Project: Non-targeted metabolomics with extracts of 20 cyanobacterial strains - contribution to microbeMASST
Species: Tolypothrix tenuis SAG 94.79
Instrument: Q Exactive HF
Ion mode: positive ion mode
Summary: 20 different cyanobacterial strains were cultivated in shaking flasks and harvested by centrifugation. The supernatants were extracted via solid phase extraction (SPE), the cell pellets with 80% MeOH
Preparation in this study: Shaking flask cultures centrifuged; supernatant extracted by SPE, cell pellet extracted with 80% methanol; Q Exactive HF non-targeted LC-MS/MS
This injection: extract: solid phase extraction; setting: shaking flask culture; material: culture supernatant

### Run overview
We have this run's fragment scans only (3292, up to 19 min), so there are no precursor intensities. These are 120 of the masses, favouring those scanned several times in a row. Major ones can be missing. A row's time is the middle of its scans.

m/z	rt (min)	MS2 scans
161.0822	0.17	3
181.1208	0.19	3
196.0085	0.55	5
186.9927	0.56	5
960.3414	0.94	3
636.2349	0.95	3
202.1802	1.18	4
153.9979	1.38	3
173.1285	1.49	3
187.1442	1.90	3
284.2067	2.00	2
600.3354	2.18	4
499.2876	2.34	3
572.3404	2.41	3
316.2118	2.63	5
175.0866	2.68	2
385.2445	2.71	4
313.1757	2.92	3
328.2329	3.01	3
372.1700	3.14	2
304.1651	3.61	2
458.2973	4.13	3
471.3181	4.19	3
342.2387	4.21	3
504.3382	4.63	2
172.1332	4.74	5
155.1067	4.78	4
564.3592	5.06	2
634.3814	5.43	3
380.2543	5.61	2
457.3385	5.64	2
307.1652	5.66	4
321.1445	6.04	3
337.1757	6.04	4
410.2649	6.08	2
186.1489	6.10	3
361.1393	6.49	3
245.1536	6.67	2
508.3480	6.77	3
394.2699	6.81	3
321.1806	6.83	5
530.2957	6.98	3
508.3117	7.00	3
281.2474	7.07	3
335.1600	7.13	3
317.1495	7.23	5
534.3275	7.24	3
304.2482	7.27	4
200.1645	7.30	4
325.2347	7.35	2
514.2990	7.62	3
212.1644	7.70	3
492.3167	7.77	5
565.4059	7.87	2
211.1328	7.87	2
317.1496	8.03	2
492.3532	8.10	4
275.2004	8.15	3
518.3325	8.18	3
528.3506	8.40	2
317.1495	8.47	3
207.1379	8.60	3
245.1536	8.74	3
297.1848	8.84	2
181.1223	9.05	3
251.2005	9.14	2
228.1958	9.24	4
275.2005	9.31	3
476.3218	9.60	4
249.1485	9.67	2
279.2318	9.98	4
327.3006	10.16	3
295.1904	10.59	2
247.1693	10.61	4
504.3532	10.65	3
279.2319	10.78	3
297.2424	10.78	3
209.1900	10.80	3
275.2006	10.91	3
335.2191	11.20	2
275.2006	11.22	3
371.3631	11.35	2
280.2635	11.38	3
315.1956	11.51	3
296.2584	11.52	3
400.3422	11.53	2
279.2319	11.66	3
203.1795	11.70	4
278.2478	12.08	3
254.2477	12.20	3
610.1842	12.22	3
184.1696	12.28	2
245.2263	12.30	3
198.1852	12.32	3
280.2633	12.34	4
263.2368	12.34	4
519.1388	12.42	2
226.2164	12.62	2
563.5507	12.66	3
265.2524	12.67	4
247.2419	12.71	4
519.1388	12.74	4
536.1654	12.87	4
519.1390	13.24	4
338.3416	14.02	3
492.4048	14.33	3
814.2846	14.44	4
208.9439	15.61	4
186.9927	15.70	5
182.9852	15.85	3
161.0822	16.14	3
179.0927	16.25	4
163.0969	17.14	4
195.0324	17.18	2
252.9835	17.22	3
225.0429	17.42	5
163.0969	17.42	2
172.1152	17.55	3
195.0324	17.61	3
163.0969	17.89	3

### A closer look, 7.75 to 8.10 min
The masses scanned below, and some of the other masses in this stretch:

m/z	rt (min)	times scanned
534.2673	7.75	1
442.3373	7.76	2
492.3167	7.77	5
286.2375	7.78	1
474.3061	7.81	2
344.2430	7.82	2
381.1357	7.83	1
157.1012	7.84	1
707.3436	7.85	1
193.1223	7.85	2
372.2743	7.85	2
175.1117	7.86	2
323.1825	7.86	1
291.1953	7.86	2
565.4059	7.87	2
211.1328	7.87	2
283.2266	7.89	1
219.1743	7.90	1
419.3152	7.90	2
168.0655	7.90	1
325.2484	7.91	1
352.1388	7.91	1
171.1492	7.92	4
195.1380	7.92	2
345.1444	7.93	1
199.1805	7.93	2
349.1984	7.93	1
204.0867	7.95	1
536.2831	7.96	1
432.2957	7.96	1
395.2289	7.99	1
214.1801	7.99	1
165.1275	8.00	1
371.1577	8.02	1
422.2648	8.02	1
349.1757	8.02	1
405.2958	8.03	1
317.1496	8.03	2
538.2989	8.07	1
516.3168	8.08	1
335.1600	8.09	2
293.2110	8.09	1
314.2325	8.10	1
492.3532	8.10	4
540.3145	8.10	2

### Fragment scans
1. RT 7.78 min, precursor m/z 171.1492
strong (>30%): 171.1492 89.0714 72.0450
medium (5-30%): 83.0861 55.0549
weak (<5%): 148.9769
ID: C9H19N2O+; most likely C9H18N2O as [M+H]+. No structure assigned. Estimated probability 0.89.
Chance of each structure for C9H18N2O [M+H]+: 3-Cyclohexyl-1,1-dimethylurea, CN(C)C(=O)NC1CCCCC1 28%; none of these 72%
Assigned peaks: 171.1492 C9H19N2O+ precursor; 89.0714 C3H9N2O+ loss of C6H10; 83.0861 C6H11+ loss of C3H8N2O; 72.0450 C3H6NO+ loss of C6H13N; 55.0549 C4H7+

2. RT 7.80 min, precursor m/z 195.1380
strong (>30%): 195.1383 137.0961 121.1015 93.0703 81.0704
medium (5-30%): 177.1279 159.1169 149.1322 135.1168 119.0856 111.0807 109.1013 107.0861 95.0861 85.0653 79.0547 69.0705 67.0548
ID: The ion is C12H19O2+. Estimated probability 1.00.
Assigned peaks: 195.1383 C12H19O2+ precursor; 177.1279 C12H17O+ loss of H2O; 159.1169 C12H15+ loss of 2 H2O; 149.1322 C11H17+ loss of CH2O2; 137.0961 C9H13O+ loss of C3H6O; 135.1168 C10H15+ loss of C2H4O2; 121.1015 C9H13+ loss of C3H6O2; 119.0856 C9H11+ loss of C3H8O2; 111.0807 C7H11O+ loss of C5H8O; 109.1013 C8H13+ loss of C4H6O2; 107.0861 C8H11+ loss of C4H8O2; 95.0861 C7H11+; 93.0703 C7H9+; 85.0653 C5H9O+; 81.0704 C6H9+; 79.0547 C6H7+; 69.0705 C5H9+; 67.0548 C5H7+

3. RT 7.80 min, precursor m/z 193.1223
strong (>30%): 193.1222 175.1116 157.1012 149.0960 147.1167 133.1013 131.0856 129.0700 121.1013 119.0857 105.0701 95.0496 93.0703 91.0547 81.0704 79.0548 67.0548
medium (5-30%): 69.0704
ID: The ion is C12H17O2+. Estimated probability 1.00.
Assigned peaks: 193.1222 C12H17O2+ precursor; 175.1116 C12H15O+ loss of H2O; 157.1012 C12H13+ loss of 2 H2O; 149.0960 C10H13O+ loss of C2H4O; 147.1167 C11H15+ loss of CH2O2; 133.1013 C10H13+ loss of C2H4O2; 131.0856 C10H11+ loss of C2H6O2; 129.0700 C10H9+; 121.1013 C9H13+ loss of C3H4O2; 119.0857 C9H11+ loss of C3H6O2; 105.0701 C8H9+ loss of C4H8O2; 95.0496 C6H7O+ loss of C6H10O; 93.0703 C7H9+; 91.0547 C7H7+; 81.0704 C6H9+; 79.0548 C6H7+; 69.0704 C5H9+; 67.0548 C5H7+

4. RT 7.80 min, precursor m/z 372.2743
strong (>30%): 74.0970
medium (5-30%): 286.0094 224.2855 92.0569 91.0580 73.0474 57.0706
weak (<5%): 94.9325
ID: Ion formula probably C20H38NO5+. Estimated probability 0.60.
Assigned peaks: 74.0970 C4H12N+; 57.0706 C4H9+

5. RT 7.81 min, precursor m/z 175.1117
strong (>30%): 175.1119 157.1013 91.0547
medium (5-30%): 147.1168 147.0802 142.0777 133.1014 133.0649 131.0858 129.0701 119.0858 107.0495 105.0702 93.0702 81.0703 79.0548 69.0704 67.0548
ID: The ion is C12H15O+. Estimated probability 1.00.
Assigned peaks: 175.1119 C12H15O+ precursor; 157.1013 C12H13+ loss of H2O; 147.1168 C11H15+ loss of CO; 147.0802 C10H11O+ loss of C2H4; 142.0777 C11H10+•; 133.1014 C10H13+ loss of C2H2O; 133.0649 C9H9O+ loss of C3H6; 131.0858 C10H11+ loss of C2H4O; 129.0701 C10H9+ loss of C2H6O; 119.0858 C9H11+ loss of C3H4O; 107.0495 C7H7O+ loss of C5H8; 105.0702 C8H9+ loss of C4H6O; 93.0702 C7H9+ loss of C5H6O; 91.0547 C7H7+ loss of C5H8O; 81.0703 C6H9+ loss of C6H6O; 79.0548 C6H7+ loss of C6H8O; 69.0704 C5H9+; 67.0548 C5H7+

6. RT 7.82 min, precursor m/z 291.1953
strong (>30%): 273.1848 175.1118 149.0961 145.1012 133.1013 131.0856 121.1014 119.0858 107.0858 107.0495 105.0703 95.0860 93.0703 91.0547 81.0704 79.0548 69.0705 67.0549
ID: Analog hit: FA 18:4;O | [M+H-H2O]+ | delta +15.9949 | +O. That gives C18H27O3+. Most simply an extra oxygen (hydroxylated or oxidized form), position undetermined. The scaffold is a hypothesis.
Assigned peaks: 273.1848 C18H25O2+ loss of H2O; 175.1118 C12H15O+; 149.0961 C10H13O+; 145.1012 C11H13+; 133.1013 C10H13+; 131.0856 C10H11+; 121.1014 C9H13+; 119.0858 C9H11+; 107.0858 C8H11+; 107.0495 C7H7O+; 105.0703 C8H9+; 95.0860 C7H11+; 93.0703 C7H9+; 91.0547 C7H7+; 81.0704 C6H9+; 79.0548 C6H7+; 69.0705 C5H9+; 67.0549 C5H7+

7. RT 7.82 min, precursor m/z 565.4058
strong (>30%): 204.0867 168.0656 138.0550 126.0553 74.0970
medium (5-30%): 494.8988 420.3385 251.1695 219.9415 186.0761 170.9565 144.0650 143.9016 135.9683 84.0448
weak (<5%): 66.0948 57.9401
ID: Fragments with one fitting formula: 168.0656 C8H10NO3+, 138.0550 C7H8NO2+, 126.0553 C6H8NO2+, 84.0448 C4H6NO+, 74.0970 C4H12N+. Possible markers: 84.0448 (glutamate or glutamine fragment).

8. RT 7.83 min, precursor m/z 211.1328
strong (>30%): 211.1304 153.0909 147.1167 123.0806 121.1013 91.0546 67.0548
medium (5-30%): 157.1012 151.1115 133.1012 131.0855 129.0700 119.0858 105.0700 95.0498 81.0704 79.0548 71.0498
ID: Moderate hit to Jasmonic acid, CCC=CCC1C(=O)CCC1CC(=O)O; C12H18O3 as [M+H]+. The formula is firmer than the structure.
Assigned peaks: 151.1115 C10H15O+ loss of C2H4O2; 147.1167 C11H15+ loss of CH2O2 + H2O; 133.1012 C10H13+ loss of C2H6O3; 131.0855 C10H11+; 123.0806 C8H11O+ loss of C4H8O2; 121.1013 C9H13+ loss of C3H6O3; 119.0858 C9H11+ loss of C3H8O3; 105.0700 C8H9+; 95.0498 C6H7O+; 91.0546 C7H7+; 81.0704 C6H9+; 79.0548 C6H7+; 71.0498 C4H7O+; 67.0548 C5H7+

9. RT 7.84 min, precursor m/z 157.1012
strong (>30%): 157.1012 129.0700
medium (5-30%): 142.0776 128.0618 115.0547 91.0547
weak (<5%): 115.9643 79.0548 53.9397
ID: The ion is C12H13+. Estimated probability 1.00.
Assigned peaks: 157.1012 C12H13+ precursor; 142.0776 C11H10+•; 129.0700 C10H9+ loss of C2H4; 115.0547 C9H7+ loss of C3H6; 91.0547 C7H7+ loss of C5H6; 79.0548 C6H7+ loss of C6H6

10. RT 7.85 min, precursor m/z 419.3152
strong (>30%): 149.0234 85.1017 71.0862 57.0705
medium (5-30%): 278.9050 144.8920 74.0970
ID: Fragments with one fitting formula: 149.0234 C8H5O3+, 85.1017 C6H13+, 74.0970 C4H12N+. Possible markers: 149.0234 (phthalate).

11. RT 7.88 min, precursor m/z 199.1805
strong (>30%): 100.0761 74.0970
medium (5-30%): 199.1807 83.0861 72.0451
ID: C11H23N2O+; most likely C11H22N2O as [M+H]+. No structure assigned. Estimated probability 0.96. Likely class: Organic carbonic acids and derivatives.
Chance of each structure for C11H22N2O [M+H]+: 3-cyclohexyl-1,1-diethylurea, CCN(CC)C(=O)NC1CCCCC1 20%; none of these 80%
Assigned peaks: 199.1807 C11H23N2O+ precursor; 100.0761 C5H10NO+ loss of C6H13N; 83.0861 C6H11+; 74.0970 C4H12N+; 72.0451 C3H6NO+

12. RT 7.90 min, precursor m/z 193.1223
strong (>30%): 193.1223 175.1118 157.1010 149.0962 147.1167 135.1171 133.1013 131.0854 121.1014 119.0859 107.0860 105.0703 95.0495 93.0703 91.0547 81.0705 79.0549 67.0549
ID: Comes out with scan 8, and the two masses fit one molecule, C12H18O3, as [M+H]+ there and [M+H-H2O]+ here. That would make the ion C12H17O2+.
Assigned peaks: 193.1223 C12H17O2+ precursor; 175.1118 C12H15O+ loss of H2O; 157.1010 C12H13+ loss of 2 H2O; 149.0962 C10H13O+ loss of C2H4O; 147.1167 C11H15+ loss of CH2O2; 135.1171 C10H15+ loss of C2H2O2; 133.1013 C10H13+ loss of C2H4O2; 131.0854 C10H11+ loss of C2H6O2; 121.1014 C9H13+ loss of C3H4O2; 119.0859 C9H11+ loss of C3H6O2; 107.0860 C8H11+ loss of C4H6O2; 105.0703 C8H9+ loss of C4H8O2; 95.0495 C6H7O+ loss of C6H10O; 93.0703 C7H9+; 91.0547 C7H7+; 81.0705 C6H9+; 79.0549 C6H7+; 67.0549 C5H7+

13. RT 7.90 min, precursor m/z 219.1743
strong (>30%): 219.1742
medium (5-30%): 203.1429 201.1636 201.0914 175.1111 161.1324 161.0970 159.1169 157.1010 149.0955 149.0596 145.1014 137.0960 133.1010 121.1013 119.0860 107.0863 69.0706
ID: The ion is C15H23O+. Estimated probability 1.00.
Assigned peaks: 219.1742 C15H23O+ precursor; 203.1429 C14H19O+ loss of CH4; 201.1636 C15H21+ loss of H2O; 161.1324 C12H17+ loss of C3H6O; 161.0970 C11H13O+ loss of C4H10; 159.1169 C12H15+ loss of C3H8O; 157.1010 C12H13+; 149.0955 C10H13O+ loss of C5H10; 145.1014 C11H13+ loss of C4H10O; 137.0960 C9H13O+ loss of C6H10; 133.1010 C10H13+ loss of C5H10O; 121.1013 C9H13+ loss of C6H10O; 119.0860 C9H11+; 107.0863 C8H11+; 69.0706 C5H9+

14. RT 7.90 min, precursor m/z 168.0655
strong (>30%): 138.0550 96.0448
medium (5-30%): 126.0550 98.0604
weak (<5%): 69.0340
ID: The ion is C8H10NO3+. May be an in-source fragment. Estimated probability 1.00.
Assigned peaks: 138.0550 C7H8NO2+ loss of CH2O; 126.0550 C6H8NO2+ loss of C2H2O; 98.0604 C5H8NO+ loss of C3H2O2; 96.0448 C5H6NO+ loss of C3H4O2; 69.0340 C4H5O+ loss of C4H5NO2

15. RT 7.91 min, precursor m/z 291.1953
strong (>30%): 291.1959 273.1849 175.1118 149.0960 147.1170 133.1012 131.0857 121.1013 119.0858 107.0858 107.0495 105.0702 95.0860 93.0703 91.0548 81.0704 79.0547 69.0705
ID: The ion is C18H27O3+. Estimated probability 1.00.
Assigned peaks: 291.1959 C18H27O3+ precursor; 273.1849 C18H25O2+ loss of H2O; 175.1118 C12H15O+; 149.0960 C10H13O+; 147.1170 C11H15+; 133.1012 C10H13+; 131.0857 C10H11+; 121.1013 C9H13+; 119.0858 C9H11+; 107.0858 C8H11+; 107.0495 C7H7O+; 105.0702 C8H9+; 95.0860 C7H11+; 93.0703 C7H9+; 91.0548 C7H7+; 81.0704 C6H9+; 79.0547 C6H7+; 69.0705 C5H9+

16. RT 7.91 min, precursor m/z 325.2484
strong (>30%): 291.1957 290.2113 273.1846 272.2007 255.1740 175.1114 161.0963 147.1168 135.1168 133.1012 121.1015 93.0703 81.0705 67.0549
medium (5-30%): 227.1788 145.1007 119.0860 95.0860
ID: Ion formula probably C18H33N2O3+. The call may need more than this one scan. Estimated probability 0.63.
Assigned peaks: 290.2113 C18H28NO2+ loss of H2O + NH3; 272.2007 C18H26NO+ loss of 2 H2O + NH3; 175.1114 C12H15O+; 161.0963 C11H13O+; 147.1168 C11H15+; 145.1007 C11H13+; 135.1168 C10H15+; 133.1012 C10H13+; 121.1015 C9H13+; 119.0860 C9H11+; 95.0860 C7H11+; 93.0703 C7H9+; 81.0705 C6H9+; 67.0549 C5H7+

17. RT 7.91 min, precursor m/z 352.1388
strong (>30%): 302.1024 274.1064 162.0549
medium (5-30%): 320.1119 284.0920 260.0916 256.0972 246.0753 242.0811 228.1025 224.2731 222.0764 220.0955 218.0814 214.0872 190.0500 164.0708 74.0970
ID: Ion formula probably C17H22NO7+. Estimated probability 0.83.
Assigned peaks: 302.1024 C16H16NO5+; 284.0920 C16H14NO4+; 260.0916 C14H14NO4+ loss of C3H8O3; 256.0972 C15H14NO3+; 242.0811 C14H12NO3+; 228.1025 C14H14NO2+; 222.0764 C11H12NO4+; 218.0814 C12H12NO3+; 214.0872 C13H12NO2+; 190.0500 C10H8NO3+; 164.0708 C9H10NO2+; 162.0549 C9H8NO2+; 74.0970 C4H12N+

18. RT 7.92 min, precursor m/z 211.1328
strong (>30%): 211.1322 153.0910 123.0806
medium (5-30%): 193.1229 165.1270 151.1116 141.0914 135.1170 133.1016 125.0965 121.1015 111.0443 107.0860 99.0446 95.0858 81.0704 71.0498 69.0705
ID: The ion is C12H19O3+. Estimated probability 1.00.
Assigned peaks: 211.1322 C12H19O3+ precursor; 193.1229 C12H17O2+ loss of H2O; 165.1270 C11H17O+ loss of CH2O2; 153.0910 C9H13O2+ loss of C3H6O; 151.1116 C10H15O+ loss of C2H4O2; 141.0914 C8H13O2+ loss of C4H6O; 135.1170 C10H15+ loss of C2H4O3; 133.1016 C10H13+ loss of C2H6O3; 125.0965 C8H13O+ loss of C4H6O2; 123.0806 C8H11O+ loss of C4H8O2; 121.1015 C9H13+ loss of C3H6O3; 111.0443 C6H7O2+; 107.0860 C8H11+; 99.0446 C5H7O2+; 95.0858 C7H11+; 81.0704 C6H9+; 71.0498 C4H7O+; 69.0705 C5H9+

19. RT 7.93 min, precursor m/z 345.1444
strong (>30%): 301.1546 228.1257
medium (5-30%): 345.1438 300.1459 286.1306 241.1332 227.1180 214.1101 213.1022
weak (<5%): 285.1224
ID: Ion formula probably C18H21N2O5+. Estimated probability 0.65.
Assigned peaks: 345.1438 C18H21N2O5+ precursor; 301.1546 C17H21N2O3+ loss of CO2; 241.1332 C15H17N2O+; 228.1257 C14H16N2O+•; 227.1180 C14H15N2O+; 213.1022 C13H13N2O+

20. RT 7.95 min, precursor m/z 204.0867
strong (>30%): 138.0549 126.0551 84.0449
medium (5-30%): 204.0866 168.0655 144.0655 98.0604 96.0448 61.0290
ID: The ion is C8H14NO5+. Estimated probability 1.00. Likely class: Organooxygen compounds.
Assigned peaks: 204.0866 C8H14NO5+ precursor; 168.0655 C8H10NO3+ loss of 2 H2O; 144.0655 C6H10NO3+ loss of C2H4O2; 138.0549 C7H8NO2+; 126.0551 C6H8NO2+ loss of C2H6O3; 98.0604 C5H8NO+; 96.0448 C5H6NO+; 84.0449 C4H6NO+; 61.0290 C2H5O2+

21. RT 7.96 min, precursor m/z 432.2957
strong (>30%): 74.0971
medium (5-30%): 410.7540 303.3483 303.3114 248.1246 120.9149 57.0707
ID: Fragments with one fitting formula: 74.0971 C4H12N+. Candidate ion formulas, none certain: C22H42NO7+, score 0.31.

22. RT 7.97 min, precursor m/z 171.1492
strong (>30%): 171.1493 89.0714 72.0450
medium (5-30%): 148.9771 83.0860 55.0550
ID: C9H19N2O+; most likely C9H18N2O as [M+H]+. No structure assigned. Estimated probability 0.90.
Chance of each structure for C9H18N2O [M+H]+: 3-Cyclohexyl-1,1-dimethylurea, CN(C)C(=O)NC1CCCCC1 28%; none of these 72%
Assigned peaks: 171.1493 C9H19N2O+ precursor; 89.0714 C3H9N2O+ loss of C6H10; 83.0860 C6H11+ loss of C3H8N2O; 72.0450 C3H6NO+ loss of C6H13N; 55.0550 C4H7+

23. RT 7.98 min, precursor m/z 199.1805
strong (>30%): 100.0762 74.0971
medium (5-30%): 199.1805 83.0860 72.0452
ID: C11H23N2O+; most likely C11H22N2O as [M+H]+. No structure assigned. Estimated probability 0.96. Likely class: Organic carbonic acids and derivatives.
Chance of each structure for C11H22N2O [M+H]+: 3-cyclohexyl-1,1-diethylurea, CCN(CC)C(=O)NC1CCCCC1 20%; none of these 80%
Assigned peaks: 199.1805 C11H23N2O+ precursor; 100.0762 C5H10NO+ loss of C6H13N; 83.0860 C6H11+; 74.0971 C4H12N+; 72.0452 C3H6NO+

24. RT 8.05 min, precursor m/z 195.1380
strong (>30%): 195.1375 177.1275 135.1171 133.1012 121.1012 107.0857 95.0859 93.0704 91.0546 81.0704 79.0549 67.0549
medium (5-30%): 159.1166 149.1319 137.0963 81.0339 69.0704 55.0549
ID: The ion is C12H19O2+. Estimated probability 1.00.
Assigned peaks: 195.1375 C12H19O2+ precursor; 177.1275 C12H17O+ loss of H2O; 159.1166 C12H15+ loss of 2 H2O; 149.1319 C11H17+ loss of CH2O2; 137.0963 C9H13O+ loss of C3H6O; 135.1171 C10H15+ loss of C2H4O2; 133.1012 C10H13+ loss of C2H6O2; 121.1012 C9H13+ loss of C3H6O2; 107.0857 C8H11+ loss of C4H8O2; 95.0859 C7H11+; 93.0704 C7H9+; 91.0546 C7H7+; 81.0704 C6H9+; 81.0339 C5H5O+; 79.0549 C6H7+; 69.0704 C5H9+; 67.0549 C5H7+; 55.0549 C4H7+

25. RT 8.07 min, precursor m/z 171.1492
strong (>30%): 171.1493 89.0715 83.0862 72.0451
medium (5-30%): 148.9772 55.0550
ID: C9H19N2O+; most likely C9H18N2O as [M+H]+. No structure assigned. Estimated probability 0.90.
Chance of each structure for C9H18N2O [M+H]+: 3-Cyclohexyl-1,1-dimethylurea, CN(C)C(=O)NC1CCCCC1 28%; none of these 72%
Assigned peaks: 171.1493 C9H19N2O+ precursor; 89.0715 C3H9N2O+ loss of C6H10; 83.0862 C6H11+ loss of C3H8N2O; 72.0451 C3H6NO+ loss of C6H13N; 55.0550 C4H7+

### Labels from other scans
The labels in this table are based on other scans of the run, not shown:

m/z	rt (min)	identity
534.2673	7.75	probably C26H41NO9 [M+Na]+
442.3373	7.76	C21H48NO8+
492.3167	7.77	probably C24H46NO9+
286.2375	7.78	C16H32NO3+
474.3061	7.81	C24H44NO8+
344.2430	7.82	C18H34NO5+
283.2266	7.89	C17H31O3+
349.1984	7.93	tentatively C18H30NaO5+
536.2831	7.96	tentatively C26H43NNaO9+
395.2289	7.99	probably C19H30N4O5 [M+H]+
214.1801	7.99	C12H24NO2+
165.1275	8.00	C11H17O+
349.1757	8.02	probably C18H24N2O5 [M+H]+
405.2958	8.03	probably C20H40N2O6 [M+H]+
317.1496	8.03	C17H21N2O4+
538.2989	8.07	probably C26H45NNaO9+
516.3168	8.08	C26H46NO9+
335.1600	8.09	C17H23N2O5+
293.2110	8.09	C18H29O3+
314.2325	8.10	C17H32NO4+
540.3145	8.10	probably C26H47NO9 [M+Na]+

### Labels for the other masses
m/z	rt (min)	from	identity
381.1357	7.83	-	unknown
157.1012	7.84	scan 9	C12H13+
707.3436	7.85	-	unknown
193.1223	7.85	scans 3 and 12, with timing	probably [M+H-H2O]+ of the molecule that gives 211.1328 (tentatively Jasmonic acid or an isomer)
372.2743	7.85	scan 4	tentatively C20H38NO5+
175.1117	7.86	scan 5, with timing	probably [M+H-2H2O]+ of the molecule that gives 211.1328 (tentatively Jasmonic acid or an isomer)
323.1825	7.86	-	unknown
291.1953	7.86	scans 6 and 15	C18H27O3+
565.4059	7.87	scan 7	unknown
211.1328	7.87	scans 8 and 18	tentatively Jasmonic acid or an isomer, C12H18O3 [M+H]+
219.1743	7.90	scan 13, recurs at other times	C15H23O+ (perhaps background, or a peak's tail)
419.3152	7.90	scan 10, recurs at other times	unknown (perhaps background, or a peak's tail)
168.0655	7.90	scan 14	C8H10NO3+
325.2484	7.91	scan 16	tentatively C18H33N2O3+
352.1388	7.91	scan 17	tentatively C17H22NO7+
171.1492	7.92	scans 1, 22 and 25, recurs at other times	probably C9H18N2O [M+H]+ (perhaps background, or a peak's tail)
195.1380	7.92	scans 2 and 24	C12H19O2+
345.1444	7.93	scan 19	tentatively C18H21N2O5+
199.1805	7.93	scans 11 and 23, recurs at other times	probably C11H22N2O [M+H]+ (perhaps background, or a peak's tail)
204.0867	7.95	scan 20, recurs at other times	C8H14NO5+ (perhaps background, or a peak's tail)
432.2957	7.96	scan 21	unknown
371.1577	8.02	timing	probably [M+Na]+ of the molecule that gives 349.1757 (C18H24N2O5)
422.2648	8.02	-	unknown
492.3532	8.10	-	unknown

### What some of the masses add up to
- At 7.87 min, 3 masses probably come from one molecule, tentatively Jasmonic acid or an isomer (C12H18O3): 211.1328 [M+H]+, 193.1223 [M+H-H2O]+ and 175.1117 [M+H-2H2O]+.
- At 8.02 min, 2 masses probably come from one molecule, C18H24N2O5: 349.1757 [M+H]+ and 371.1577 [M+Na]+.